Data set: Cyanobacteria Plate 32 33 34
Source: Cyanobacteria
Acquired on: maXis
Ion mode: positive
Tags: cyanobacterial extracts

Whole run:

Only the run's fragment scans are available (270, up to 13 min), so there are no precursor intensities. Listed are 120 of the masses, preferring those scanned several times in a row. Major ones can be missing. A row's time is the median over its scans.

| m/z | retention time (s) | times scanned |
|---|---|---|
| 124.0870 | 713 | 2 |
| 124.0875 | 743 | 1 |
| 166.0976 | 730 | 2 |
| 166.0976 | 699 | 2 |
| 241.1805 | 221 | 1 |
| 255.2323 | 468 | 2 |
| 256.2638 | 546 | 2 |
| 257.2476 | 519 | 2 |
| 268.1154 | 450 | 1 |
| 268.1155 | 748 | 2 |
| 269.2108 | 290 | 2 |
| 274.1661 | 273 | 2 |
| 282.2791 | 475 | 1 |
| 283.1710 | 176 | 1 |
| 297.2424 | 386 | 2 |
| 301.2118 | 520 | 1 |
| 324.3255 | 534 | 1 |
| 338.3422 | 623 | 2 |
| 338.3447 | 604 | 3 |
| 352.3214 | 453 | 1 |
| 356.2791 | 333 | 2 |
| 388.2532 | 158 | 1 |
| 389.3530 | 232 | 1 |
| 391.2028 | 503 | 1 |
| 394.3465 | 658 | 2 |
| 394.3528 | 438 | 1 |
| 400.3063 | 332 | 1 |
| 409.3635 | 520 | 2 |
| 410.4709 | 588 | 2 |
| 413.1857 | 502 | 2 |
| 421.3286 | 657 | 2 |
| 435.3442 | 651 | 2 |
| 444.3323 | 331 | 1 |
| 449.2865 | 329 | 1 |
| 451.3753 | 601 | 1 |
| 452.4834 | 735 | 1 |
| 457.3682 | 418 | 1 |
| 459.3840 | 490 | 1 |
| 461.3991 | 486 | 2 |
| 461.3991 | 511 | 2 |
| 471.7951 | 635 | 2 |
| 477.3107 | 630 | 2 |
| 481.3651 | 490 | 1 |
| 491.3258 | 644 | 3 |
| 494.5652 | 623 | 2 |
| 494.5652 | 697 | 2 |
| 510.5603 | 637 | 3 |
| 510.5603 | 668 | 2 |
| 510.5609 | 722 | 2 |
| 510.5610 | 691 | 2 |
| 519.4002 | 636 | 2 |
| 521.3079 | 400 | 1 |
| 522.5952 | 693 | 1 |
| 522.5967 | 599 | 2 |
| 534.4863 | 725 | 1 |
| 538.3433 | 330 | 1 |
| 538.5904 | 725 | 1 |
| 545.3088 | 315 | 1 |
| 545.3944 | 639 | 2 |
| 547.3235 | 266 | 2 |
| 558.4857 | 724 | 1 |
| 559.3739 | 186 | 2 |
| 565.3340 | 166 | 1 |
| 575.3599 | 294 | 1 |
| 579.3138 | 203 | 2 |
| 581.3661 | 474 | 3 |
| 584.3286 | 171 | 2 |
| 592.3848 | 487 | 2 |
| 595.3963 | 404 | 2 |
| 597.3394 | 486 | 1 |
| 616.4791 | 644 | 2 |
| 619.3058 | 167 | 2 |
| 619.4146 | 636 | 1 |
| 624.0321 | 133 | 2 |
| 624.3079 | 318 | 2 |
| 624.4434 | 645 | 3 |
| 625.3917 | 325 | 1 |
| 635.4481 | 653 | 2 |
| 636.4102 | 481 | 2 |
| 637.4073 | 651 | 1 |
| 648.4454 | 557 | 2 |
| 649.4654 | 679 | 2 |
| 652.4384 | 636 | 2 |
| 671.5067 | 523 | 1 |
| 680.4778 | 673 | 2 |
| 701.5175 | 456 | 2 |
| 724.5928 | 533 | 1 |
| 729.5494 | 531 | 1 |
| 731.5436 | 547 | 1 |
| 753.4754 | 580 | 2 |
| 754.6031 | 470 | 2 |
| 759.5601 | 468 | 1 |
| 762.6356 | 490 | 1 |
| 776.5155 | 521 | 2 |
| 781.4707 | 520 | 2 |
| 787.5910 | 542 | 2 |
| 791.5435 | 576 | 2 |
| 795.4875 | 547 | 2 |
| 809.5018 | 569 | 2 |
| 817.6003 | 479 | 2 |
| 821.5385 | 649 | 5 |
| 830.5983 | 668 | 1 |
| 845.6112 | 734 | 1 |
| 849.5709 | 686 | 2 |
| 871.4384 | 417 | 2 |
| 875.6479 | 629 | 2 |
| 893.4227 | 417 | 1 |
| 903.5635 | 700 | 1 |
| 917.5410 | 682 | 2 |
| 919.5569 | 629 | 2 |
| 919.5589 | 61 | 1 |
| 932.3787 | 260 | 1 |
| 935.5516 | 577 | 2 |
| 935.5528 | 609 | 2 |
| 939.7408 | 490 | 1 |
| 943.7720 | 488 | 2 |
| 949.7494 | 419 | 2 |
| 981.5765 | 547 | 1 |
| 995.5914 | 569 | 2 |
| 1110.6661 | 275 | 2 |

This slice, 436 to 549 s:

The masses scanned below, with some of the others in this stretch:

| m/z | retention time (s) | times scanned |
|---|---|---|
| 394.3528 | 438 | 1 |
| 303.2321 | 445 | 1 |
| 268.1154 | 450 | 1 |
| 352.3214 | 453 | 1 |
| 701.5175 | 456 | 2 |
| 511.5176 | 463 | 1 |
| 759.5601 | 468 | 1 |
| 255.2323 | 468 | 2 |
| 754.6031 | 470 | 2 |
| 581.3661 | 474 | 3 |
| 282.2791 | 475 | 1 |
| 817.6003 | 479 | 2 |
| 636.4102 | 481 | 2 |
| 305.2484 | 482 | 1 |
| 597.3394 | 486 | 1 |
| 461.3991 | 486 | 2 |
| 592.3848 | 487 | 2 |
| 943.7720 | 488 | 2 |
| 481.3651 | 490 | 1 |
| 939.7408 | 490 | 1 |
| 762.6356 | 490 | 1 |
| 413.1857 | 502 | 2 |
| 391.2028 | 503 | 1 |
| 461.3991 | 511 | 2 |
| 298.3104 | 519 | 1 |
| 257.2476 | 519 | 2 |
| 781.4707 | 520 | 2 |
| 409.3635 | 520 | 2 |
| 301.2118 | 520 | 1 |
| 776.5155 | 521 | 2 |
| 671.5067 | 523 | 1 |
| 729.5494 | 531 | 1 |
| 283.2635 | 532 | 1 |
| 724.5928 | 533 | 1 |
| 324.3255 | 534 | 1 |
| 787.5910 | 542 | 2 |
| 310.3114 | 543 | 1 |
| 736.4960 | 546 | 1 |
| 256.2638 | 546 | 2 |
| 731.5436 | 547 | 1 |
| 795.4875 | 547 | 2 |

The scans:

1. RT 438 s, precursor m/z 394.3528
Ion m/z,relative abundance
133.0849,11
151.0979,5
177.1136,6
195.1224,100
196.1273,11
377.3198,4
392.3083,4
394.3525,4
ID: C21H48NO5+; most likely C21H44O5 as [M+NH4]+. No structure assigned. (p = 0.96).
Ranked candidates for C21H44O5 [M+NH4]+:
  2-[2-[2-(2-tridecoxyethoxy)ethoxy]ethoxy]ethanol, CCCCCCCCCCCCCOCCOCCOCCOCCO 43%
  2-[2-[2-(2-tridecan-7-yloxyethoxy)ethoxy]ethoxy]ethanol, CCCCCCC(CCCCCC)OCCOCCOCCOCCO 3%
  CCCCCCCCCCCC(C)OCCOCCOCCOCCO (in silico) 3%
  not listed 51%
Annotated peaks:
  394.3525 = C21H48NO5+ precursor
  195.1224 = C8H19O5+ loss of C13H29N

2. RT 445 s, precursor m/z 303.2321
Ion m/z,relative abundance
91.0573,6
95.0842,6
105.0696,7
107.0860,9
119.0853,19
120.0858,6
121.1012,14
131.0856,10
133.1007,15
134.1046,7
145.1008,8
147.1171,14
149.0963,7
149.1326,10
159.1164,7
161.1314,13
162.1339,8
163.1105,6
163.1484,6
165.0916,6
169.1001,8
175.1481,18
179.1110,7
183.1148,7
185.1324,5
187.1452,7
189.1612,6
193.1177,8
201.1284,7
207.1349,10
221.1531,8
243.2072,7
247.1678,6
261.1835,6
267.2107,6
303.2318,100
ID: Ion formula C20H31O2+; adduct and structure open. (p = 1.00).
Annotated peaks:
  303.2318 = C20H31O2+ precursor
  267.2107 = C20H27+ loss of 2 H2O
  261.1835 = C17H25O2+ loss of C3H6
  247.1678 = C16H23O2+ loss of C4H8
  221.1531 = C14H21O2+ loss of C6H10
  201.1284 = C14H17O+ loss of C6H14O
  185.1324 = C14H17+ loss of C6H14O2
  175.1481 = C13H19+ loss of C7H12O2
  165.0916 = C10H13O2+ loss of C10H18
  163.1484 = C12H19+ loss of C8H12O2
  161.1314 = C12H17+ loss of C8H14O2
  159.1164 = C12H15+ loss of C8H16O2
  149.1326 = C11H17+ loss of C9H14O2
  149.0963 = C10H13O+ loss of C10H18O
  147.1171 = C11H15+ loss of C9H16O2
  145.1008 = C11H13+ loss of C9H18O2
  133.1007 = C10H13+ loss of C10H18O2
  131.0856 = C10H11+ loss of C10H20O2
  121.1012 = C9H13+ loss of C11H18O2
  119.0853 = C9H11+ loss of C11H20O2
  107.0860 = C8H11+ loss of C12H20O2
  105.0696 = C8H9+ loss of C12H22O2

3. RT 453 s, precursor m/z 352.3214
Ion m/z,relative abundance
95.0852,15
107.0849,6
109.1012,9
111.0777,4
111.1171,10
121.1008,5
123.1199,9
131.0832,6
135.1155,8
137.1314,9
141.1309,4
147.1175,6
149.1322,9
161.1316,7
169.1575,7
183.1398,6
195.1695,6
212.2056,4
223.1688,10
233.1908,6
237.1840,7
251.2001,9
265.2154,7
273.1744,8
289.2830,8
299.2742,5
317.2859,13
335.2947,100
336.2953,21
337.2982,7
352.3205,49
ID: Ion formula C22H42NO2+; adduct and structure open. (p = 1.00).
Annotated peaks:
  352.3205 = C22H42NO2+ precursor
  335.2947 = C22H39O2+ loss of NH3
  317.2859 = C22H37O+ loss of H2O + NH3
  299.2742 = C22H35+ loss of 2 H2O + NH3
  265.2154 = C17H29O2+ loss of C5H13N
  251.2001 = C16H27O2+ loss of C6H15N
  237.1840 = C15H25O2+ loss of C7H17N
  223.1688 = C14H23O2+ loss of C8H19N
  169.1575 = C11H21O+ loss of C11H21NO
  161.1316 = C12H17+
  149.1322 = C11H17+
  147.1175 = C11H15+
  137.1314 = C10H17+
  121.1008 = C9H13+
  111.1171 = C8H15+
  109.1012 = C8H13+
  107.0849 = C8H11+
  95.0852 = C7H11+

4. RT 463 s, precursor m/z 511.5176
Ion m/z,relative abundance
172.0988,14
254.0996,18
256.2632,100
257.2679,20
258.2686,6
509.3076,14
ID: Possibly a dimer of the ion at 256.2632. Ranked ion formulas (unconfirmed): C32H67N2O2+ 0.21.

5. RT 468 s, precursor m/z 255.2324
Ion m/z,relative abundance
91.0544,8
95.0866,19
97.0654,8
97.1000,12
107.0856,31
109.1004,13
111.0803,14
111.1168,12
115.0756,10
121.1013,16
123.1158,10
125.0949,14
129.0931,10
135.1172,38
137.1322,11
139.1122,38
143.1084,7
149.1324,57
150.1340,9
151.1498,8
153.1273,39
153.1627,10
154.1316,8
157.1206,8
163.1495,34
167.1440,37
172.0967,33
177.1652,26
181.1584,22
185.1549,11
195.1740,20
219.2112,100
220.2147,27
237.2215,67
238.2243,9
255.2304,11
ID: Ion formula C16H31O2+; adduct and structure open. (p = 1.00).
Annotated peaks:
  255.2304 = C16H31O2+ precursor
  237.2215 = C16H29O+ loss of H2O
  219.2112 = C16H27+ loss of 2 H2O
  195.1740 = C13H23O+ loss of C3H8O
  181.1584 = C12H21O+ loss of C4H10O
  167.1440 = C11H19O+ loss of C5H12O
  153.1627 = C11H21+ loss of C5H10O2
  153.1273 = C10H17O+ loss of C6H14O
  139.1122 = C9H15O+ loss of C7H16O
  137.1322 = C10H17+ loss of C6H14O2
  135.1172 = C10H15+
  123.1158 = C9H15+ loss of C7H16O2
  121.1013 = C9H13+
  115.0756 = C6H11O2+ loss of C10H20
  111.1168 = C8H15+ loss of C8H16O2
  111.0803 = C7H11O+ loss of C9H20O
  109.1004 = C8H13+ loss of C8H18O2
  107.0856 = C8H11+
  97.1000 = C7H13+ loss of C9H18O2
  97.0654 = C6H9O+ loss of C10H22O
  91.0544 = C7H7+

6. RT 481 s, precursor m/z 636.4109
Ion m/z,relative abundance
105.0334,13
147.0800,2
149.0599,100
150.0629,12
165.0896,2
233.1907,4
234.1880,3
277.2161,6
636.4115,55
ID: C35H58NO9+; most likely C35H54O9 as [M+NH4]+. No structure assigned. (p = 0.89).
Ranked candidates for C35H54O9 [M+NH4]+:
  CC(C)(C)CC(C)(C)c1ccc(OCCOCCOCCOCCOCCOCCOCCOC(=O)c2ccccc2)cc1 (in silico) 17%
  CCCCCCCCc1ccc(OCCOCCOCCOCCOCCOCCOCCOC(=O)c2ccccc2)cc1 4%
  not listed 79%
Annotated peaks:
  636.4115 = C35H58NO9+ precursor
  277.2161 = C18H29O2+
  149.0599 = C9H9O2+
  105.0334 = C7H5O+

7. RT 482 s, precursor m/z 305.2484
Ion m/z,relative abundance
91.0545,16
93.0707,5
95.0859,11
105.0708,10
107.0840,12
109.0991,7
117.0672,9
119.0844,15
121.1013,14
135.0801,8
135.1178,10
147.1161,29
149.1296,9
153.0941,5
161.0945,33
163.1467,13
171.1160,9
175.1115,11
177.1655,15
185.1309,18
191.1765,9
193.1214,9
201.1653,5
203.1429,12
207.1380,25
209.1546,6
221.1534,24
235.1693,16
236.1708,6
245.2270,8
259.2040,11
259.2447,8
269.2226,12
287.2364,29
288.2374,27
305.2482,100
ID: Ion formula C20H33O2+; adduct and structure open. (p = 1.00).
Annotated peaks:
  305.2482 = C20H33O2+ precursor
  287.2364 = C20H31O+ loss of H2O
  259.2040 = C18H27O+ loss of C2H6O
  245.2270 = C18H29+ loss of C2H4O2
  235.1693 = C15H23O2+ loss of C5H10
  221.1534 = C14H21O2+ loss of C6H12
  209.1546 = C13H21O2+ loss of C7H12
  207.1380 = C13H19O2+ loss of C7H14
  203.1429 = C14H19O+ loss of C6H14O
  193.1214 = C12H17O2+ loss of C8H16
  175.1115 = C12H15O+ loss of C8H18O
  147.1161 = C11H15+ loss of C9H18O2
  135.1178 = C10H15+ loss of C10H18O2
  135.0801 = C9H11O+ loss of C11H22O
  121.1013 = C9H13+ loss of C11H20O2
  119.0844 = C9H11+ loss of C11H22O2
  105.0708 = C8H9+
  95.0859 = C7H11+
  93.0707 = C7H9+
  91.0545 = C7H7+

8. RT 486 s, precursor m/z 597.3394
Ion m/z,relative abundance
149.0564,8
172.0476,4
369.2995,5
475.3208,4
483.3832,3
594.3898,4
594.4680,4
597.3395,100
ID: Best ion formula, uncertain: C33H50NaO8+. (p = 0.65).
Annotated peaks:
  597.3395 = C33H50NaO8+ precursor
  149.0564 = C7H10NaO2+

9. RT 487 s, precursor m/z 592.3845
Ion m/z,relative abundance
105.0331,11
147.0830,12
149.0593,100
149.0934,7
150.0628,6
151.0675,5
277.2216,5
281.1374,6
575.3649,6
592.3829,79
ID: C33H54NO8+; most likely C33H50O8 as [M+NH4]+. No structure assigned. (p = 0.96). Likely class: Benzene and substituted derivatives.
Ranked candidates for C33H50O8 [M+NH4]+:
  CCCCCCCCc1ccc(OCCOCCOCCOCCOCCOCCOC(=O)c2ccccc2)cc1 16%
  CC(C)(C)CC(C)(C)c1ccc(OCCOCCOCCOCCOCCOCCOC(=O)c2ccccc2)cc1 (in silico) 15%
  not listed 69%
Annotated peaks:
  592.3829 = C33H54NO8+ precursor
  281.1374 = C15H21O5+
  149.0593 = C9H9O2+
  105.0331 = C7H5O+

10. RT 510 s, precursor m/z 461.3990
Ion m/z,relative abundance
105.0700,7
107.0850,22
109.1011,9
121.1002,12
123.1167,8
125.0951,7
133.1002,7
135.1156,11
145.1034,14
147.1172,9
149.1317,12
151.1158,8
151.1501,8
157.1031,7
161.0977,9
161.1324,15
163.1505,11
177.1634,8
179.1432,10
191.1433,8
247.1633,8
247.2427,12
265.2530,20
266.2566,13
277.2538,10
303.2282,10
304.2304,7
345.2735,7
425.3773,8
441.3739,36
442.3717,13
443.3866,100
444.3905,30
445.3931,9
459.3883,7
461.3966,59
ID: Ion formula C30H53O3+; adduct and structure open. (p = 0.99).
Annotated peaks:
  461.3966 = C30H53O3+ precursor
  443.3866 = C30H51O2+ loss of H2O
  425.3773 = C30H49O+ loss of 2 H2O
  277.2538 = C19H33O+ loss of C11H20O2
  265.2530 = C18H33O+ loss of C12H20O2
  247.2427 = C18H31+
  191.1433 = C13H19O+
  179.1432 = C12H19O+
  177.1634 = C13H21+
  161.1324 = C12H17+
  149.1317 = C11H17+
  147.1172 = C11H15+
  133.1002 = C10H13+
  125.0951 = C8H13O+
  123.1167 = C9H15+
  121.1002 = C9H13+
  109.1011 = C8H13+
  107.0850 = C8H11+
  105.0700 = C8H9+

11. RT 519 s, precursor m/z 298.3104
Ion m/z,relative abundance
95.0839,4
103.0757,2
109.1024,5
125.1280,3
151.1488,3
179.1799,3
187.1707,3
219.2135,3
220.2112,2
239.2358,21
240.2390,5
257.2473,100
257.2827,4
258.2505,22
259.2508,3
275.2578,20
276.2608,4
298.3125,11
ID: Best ion formula, uncertain: C19H40NO+. Much of the strong signal is not assigned to this ion.

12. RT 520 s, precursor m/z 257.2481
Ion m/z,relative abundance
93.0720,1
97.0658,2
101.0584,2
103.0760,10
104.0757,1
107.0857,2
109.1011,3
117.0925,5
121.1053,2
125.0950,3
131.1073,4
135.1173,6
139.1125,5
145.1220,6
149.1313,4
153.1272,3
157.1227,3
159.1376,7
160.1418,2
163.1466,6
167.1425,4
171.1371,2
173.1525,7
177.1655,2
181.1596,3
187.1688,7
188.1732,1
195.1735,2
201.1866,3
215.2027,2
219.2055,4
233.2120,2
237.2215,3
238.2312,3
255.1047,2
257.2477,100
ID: Best ion formula, uncertain: C16H33O2+. (p = 0.80).
Ranked candidates for C16H32O2 [M+H]+:
  Methyl pentadecanoate, CCCCCCCCCCCCCCC(=O)OC 18%
  not listed 82%
Annotated peaks:
  257.2477 = C16H33O2+ precursor
  195.1735 = C13H23O+
  187.1688 = C11H23O2+ loss of C5H10
  173.1525 = C10H21O2+ loss of C6H12
  171.1371 = C10H19O2+ loss of C6H14
  159.1376 = C9H19O2+ loss of C7H14
  157.1227 = C9H17O2+ loss of C7H16
  145.1220 = C8H17O2+ loss of C8H16
  139.1125 = C9H15O+
  135.1173 = C10H15+
  131.1073 = C7H15O2+ loss of C9H18
  125.0950 = C8H13O+
  109.1011 = C8H13+
  107.0857 = C8H11+
  103.0760 = C5H11O2+ loss of C11H22
  97.0658 = C6H9O+

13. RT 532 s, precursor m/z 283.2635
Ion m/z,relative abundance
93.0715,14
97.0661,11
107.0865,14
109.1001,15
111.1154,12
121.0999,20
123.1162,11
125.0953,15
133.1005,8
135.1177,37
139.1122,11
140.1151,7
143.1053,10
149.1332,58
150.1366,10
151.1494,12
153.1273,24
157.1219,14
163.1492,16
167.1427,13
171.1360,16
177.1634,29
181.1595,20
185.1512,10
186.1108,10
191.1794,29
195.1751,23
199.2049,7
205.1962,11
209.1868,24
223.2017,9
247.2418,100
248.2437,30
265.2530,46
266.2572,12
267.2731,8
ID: Ion formula C18H35O2+; adduct and structure open. (p = 1.00).
Annotated peaks:
  265.2530 = C18H33O+ loss of H2O
  247.2418 = C18H31+ loss of 2 H2O
  205.1962 = C15H25+
  199.2049 = C13H27O+ loss of C5H8O
  195.1751 = C13H23O+ loss of C5H12O
  181.1595 = C12H21O+ loss of C6H14O
  167.1427 = C11H19O+ loss of C7H16O
  157.1219 = C9H17O2+ loss of C9H18
  153.1273 = C10H17O+ loss of C8H18O
  149.1332 = C11H17+
  139.1122 = C9H15O+ loss of C9H20O
  135.1177 = C10H15+
  133.1005 = C10H13+
  125.0953 = C8H13O+ loss of C10H22O
  123.1162 = C9H15+ loss of C9H20O2
  109.1001 = C8H13+ loss of C10H22O2
  107.0865 = C8H11+

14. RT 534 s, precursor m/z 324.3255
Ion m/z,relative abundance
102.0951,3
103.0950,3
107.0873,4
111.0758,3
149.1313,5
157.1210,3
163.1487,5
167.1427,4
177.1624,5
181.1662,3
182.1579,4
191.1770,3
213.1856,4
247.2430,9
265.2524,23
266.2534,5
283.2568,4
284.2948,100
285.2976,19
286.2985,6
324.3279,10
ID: Best ion formula, uncertain: C21H42NO+. (p = 0.89).
Annotated peaks:
  324.3279 = C21H42NO+ precursor
  284.2948 = C18H38NO+ loss of C3H4
  265.2524 = C18H33O+ loss of C3H9N
  247.2430 = C18H31+
  163.1487 = C12H19+

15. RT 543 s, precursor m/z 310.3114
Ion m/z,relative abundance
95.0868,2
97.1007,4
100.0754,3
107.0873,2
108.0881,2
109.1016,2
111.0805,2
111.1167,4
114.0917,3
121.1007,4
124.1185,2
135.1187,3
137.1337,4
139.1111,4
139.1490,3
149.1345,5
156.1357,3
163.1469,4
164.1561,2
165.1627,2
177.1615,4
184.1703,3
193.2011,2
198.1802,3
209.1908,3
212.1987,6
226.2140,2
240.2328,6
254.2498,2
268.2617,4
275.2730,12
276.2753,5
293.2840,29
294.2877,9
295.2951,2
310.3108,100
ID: Best ion formula, uncertain: C20H40NO+. (p = 0.81).
Annotated peaks:
  310.3108 = C20H40NO+ precursor
  293.2840 = C20H37O+ loss of NH3
  275.2730 = C20H35+ loss of H2O + NH3
  268.2617 = C17H34NO+ loss of C3H6
  240.2328 = C15H30NO+ loss of C5H10
  209.1908 = C14H25O+ loss of C6H15N
  184.1703 = C11H22NO+ loss of C9H18
  165.1627 = C12H21+ loss of C8H19NO
  139.1490 = C10H19+ loss of C10H21NO
  139.1111 = C9H15O+ loss of C11H25N
  121.1007 = C9H13+
  114.0917 = C6H12NO+ loss of C14H28
  111.1167 = C8H15+ loss of C12H25NO
  111.0805 = C7H11O+ loss of C13H29N
  109.1016 = C8H13+
  100.0754 = C5H10NO+
  97.1007 = C7H13+

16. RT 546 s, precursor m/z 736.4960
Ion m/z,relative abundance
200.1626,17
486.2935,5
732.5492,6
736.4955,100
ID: Best ion formula, uncertain: C41H71NO8P+. A better scan would help confirm this.

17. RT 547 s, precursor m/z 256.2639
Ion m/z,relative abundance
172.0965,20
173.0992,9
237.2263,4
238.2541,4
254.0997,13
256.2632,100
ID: Best ion formula, uncertain: C16H34NO+.

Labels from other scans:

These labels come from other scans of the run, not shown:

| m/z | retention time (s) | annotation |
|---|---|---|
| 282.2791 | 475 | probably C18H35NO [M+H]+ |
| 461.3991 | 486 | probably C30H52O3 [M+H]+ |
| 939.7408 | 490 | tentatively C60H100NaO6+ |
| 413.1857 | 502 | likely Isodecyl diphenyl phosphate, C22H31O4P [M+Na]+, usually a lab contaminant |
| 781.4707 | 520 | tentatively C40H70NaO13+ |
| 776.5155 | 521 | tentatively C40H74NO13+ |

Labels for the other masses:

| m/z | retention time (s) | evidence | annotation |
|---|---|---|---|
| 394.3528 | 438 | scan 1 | probably C21H44O5 [M+NH4]+ |
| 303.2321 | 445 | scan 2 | C20H31O2+ |
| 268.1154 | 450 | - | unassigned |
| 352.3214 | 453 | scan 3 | C22H42NO2+ |
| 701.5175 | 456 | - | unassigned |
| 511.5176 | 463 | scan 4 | unassigned |
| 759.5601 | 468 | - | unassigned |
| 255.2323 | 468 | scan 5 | C16H31O2+ |
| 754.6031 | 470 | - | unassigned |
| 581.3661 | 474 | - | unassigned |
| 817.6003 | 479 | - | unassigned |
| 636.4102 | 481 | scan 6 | probably C35H54O9 [M+NH4]+ |
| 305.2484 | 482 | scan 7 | C20H33O2+ |
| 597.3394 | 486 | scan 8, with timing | probably [M+Na]+ of the molecule that gives 592.3848 (C33H50O8) |
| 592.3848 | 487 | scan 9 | probably C33H50O8 [M+NH4]+ |
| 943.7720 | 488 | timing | probably [2M+Na]+ of the molecule that gives 461.3991 (C30H52O3) |
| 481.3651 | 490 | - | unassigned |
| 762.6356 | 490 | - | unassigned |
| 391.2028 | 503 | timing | probably [M+H]+ of the molecule that gives 413.1857 (likely Isodecyl diphenyl phosphate), usually a lab contaminant |
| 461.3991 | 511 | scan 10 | C30H53O3+ |
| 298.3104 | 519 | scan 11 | tentatively C19H40NO+ (the spectrum may be mixed) |
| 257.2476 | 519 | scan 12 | tentatively C16H33O2+ |
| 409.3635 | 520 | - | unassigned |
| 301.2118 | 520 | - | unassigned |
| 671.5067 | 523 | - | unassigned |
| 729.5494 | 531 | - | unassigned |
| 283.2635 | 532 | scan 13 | C18H35O2+ |
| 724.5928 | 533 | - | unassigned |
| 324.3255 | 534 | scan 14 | tentatively C21H42NO+ |
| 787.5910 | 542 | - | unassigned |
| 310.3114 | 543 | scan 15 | tentatively C20H40NO+ |
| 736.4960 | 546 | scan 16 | tentatively C41H71NO8P+ |
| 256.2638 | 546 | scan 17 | tentatively C16H34NO+ |
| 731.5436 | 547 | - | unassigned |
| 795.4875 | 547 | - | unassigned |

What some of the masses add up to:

- At 486 s, 2 masses probably come from one molecule, C30H52O3: 461.3991 [M+H]+ and 943.7720 [2M+Na]+.
- At 487 s, 2 masses probably come from one molecule, C33H50O8: 592.3848 [M+NH4]+ and 597.3394 [M+Na]+.
- At 502 s, 2 masses probably come from one molecule, likely Isodecyl diphenyl phosphate (C22H31O4P), usually a lab contaminant: 413.1857 [M+Na]+ and 391.2028 [M+H]+.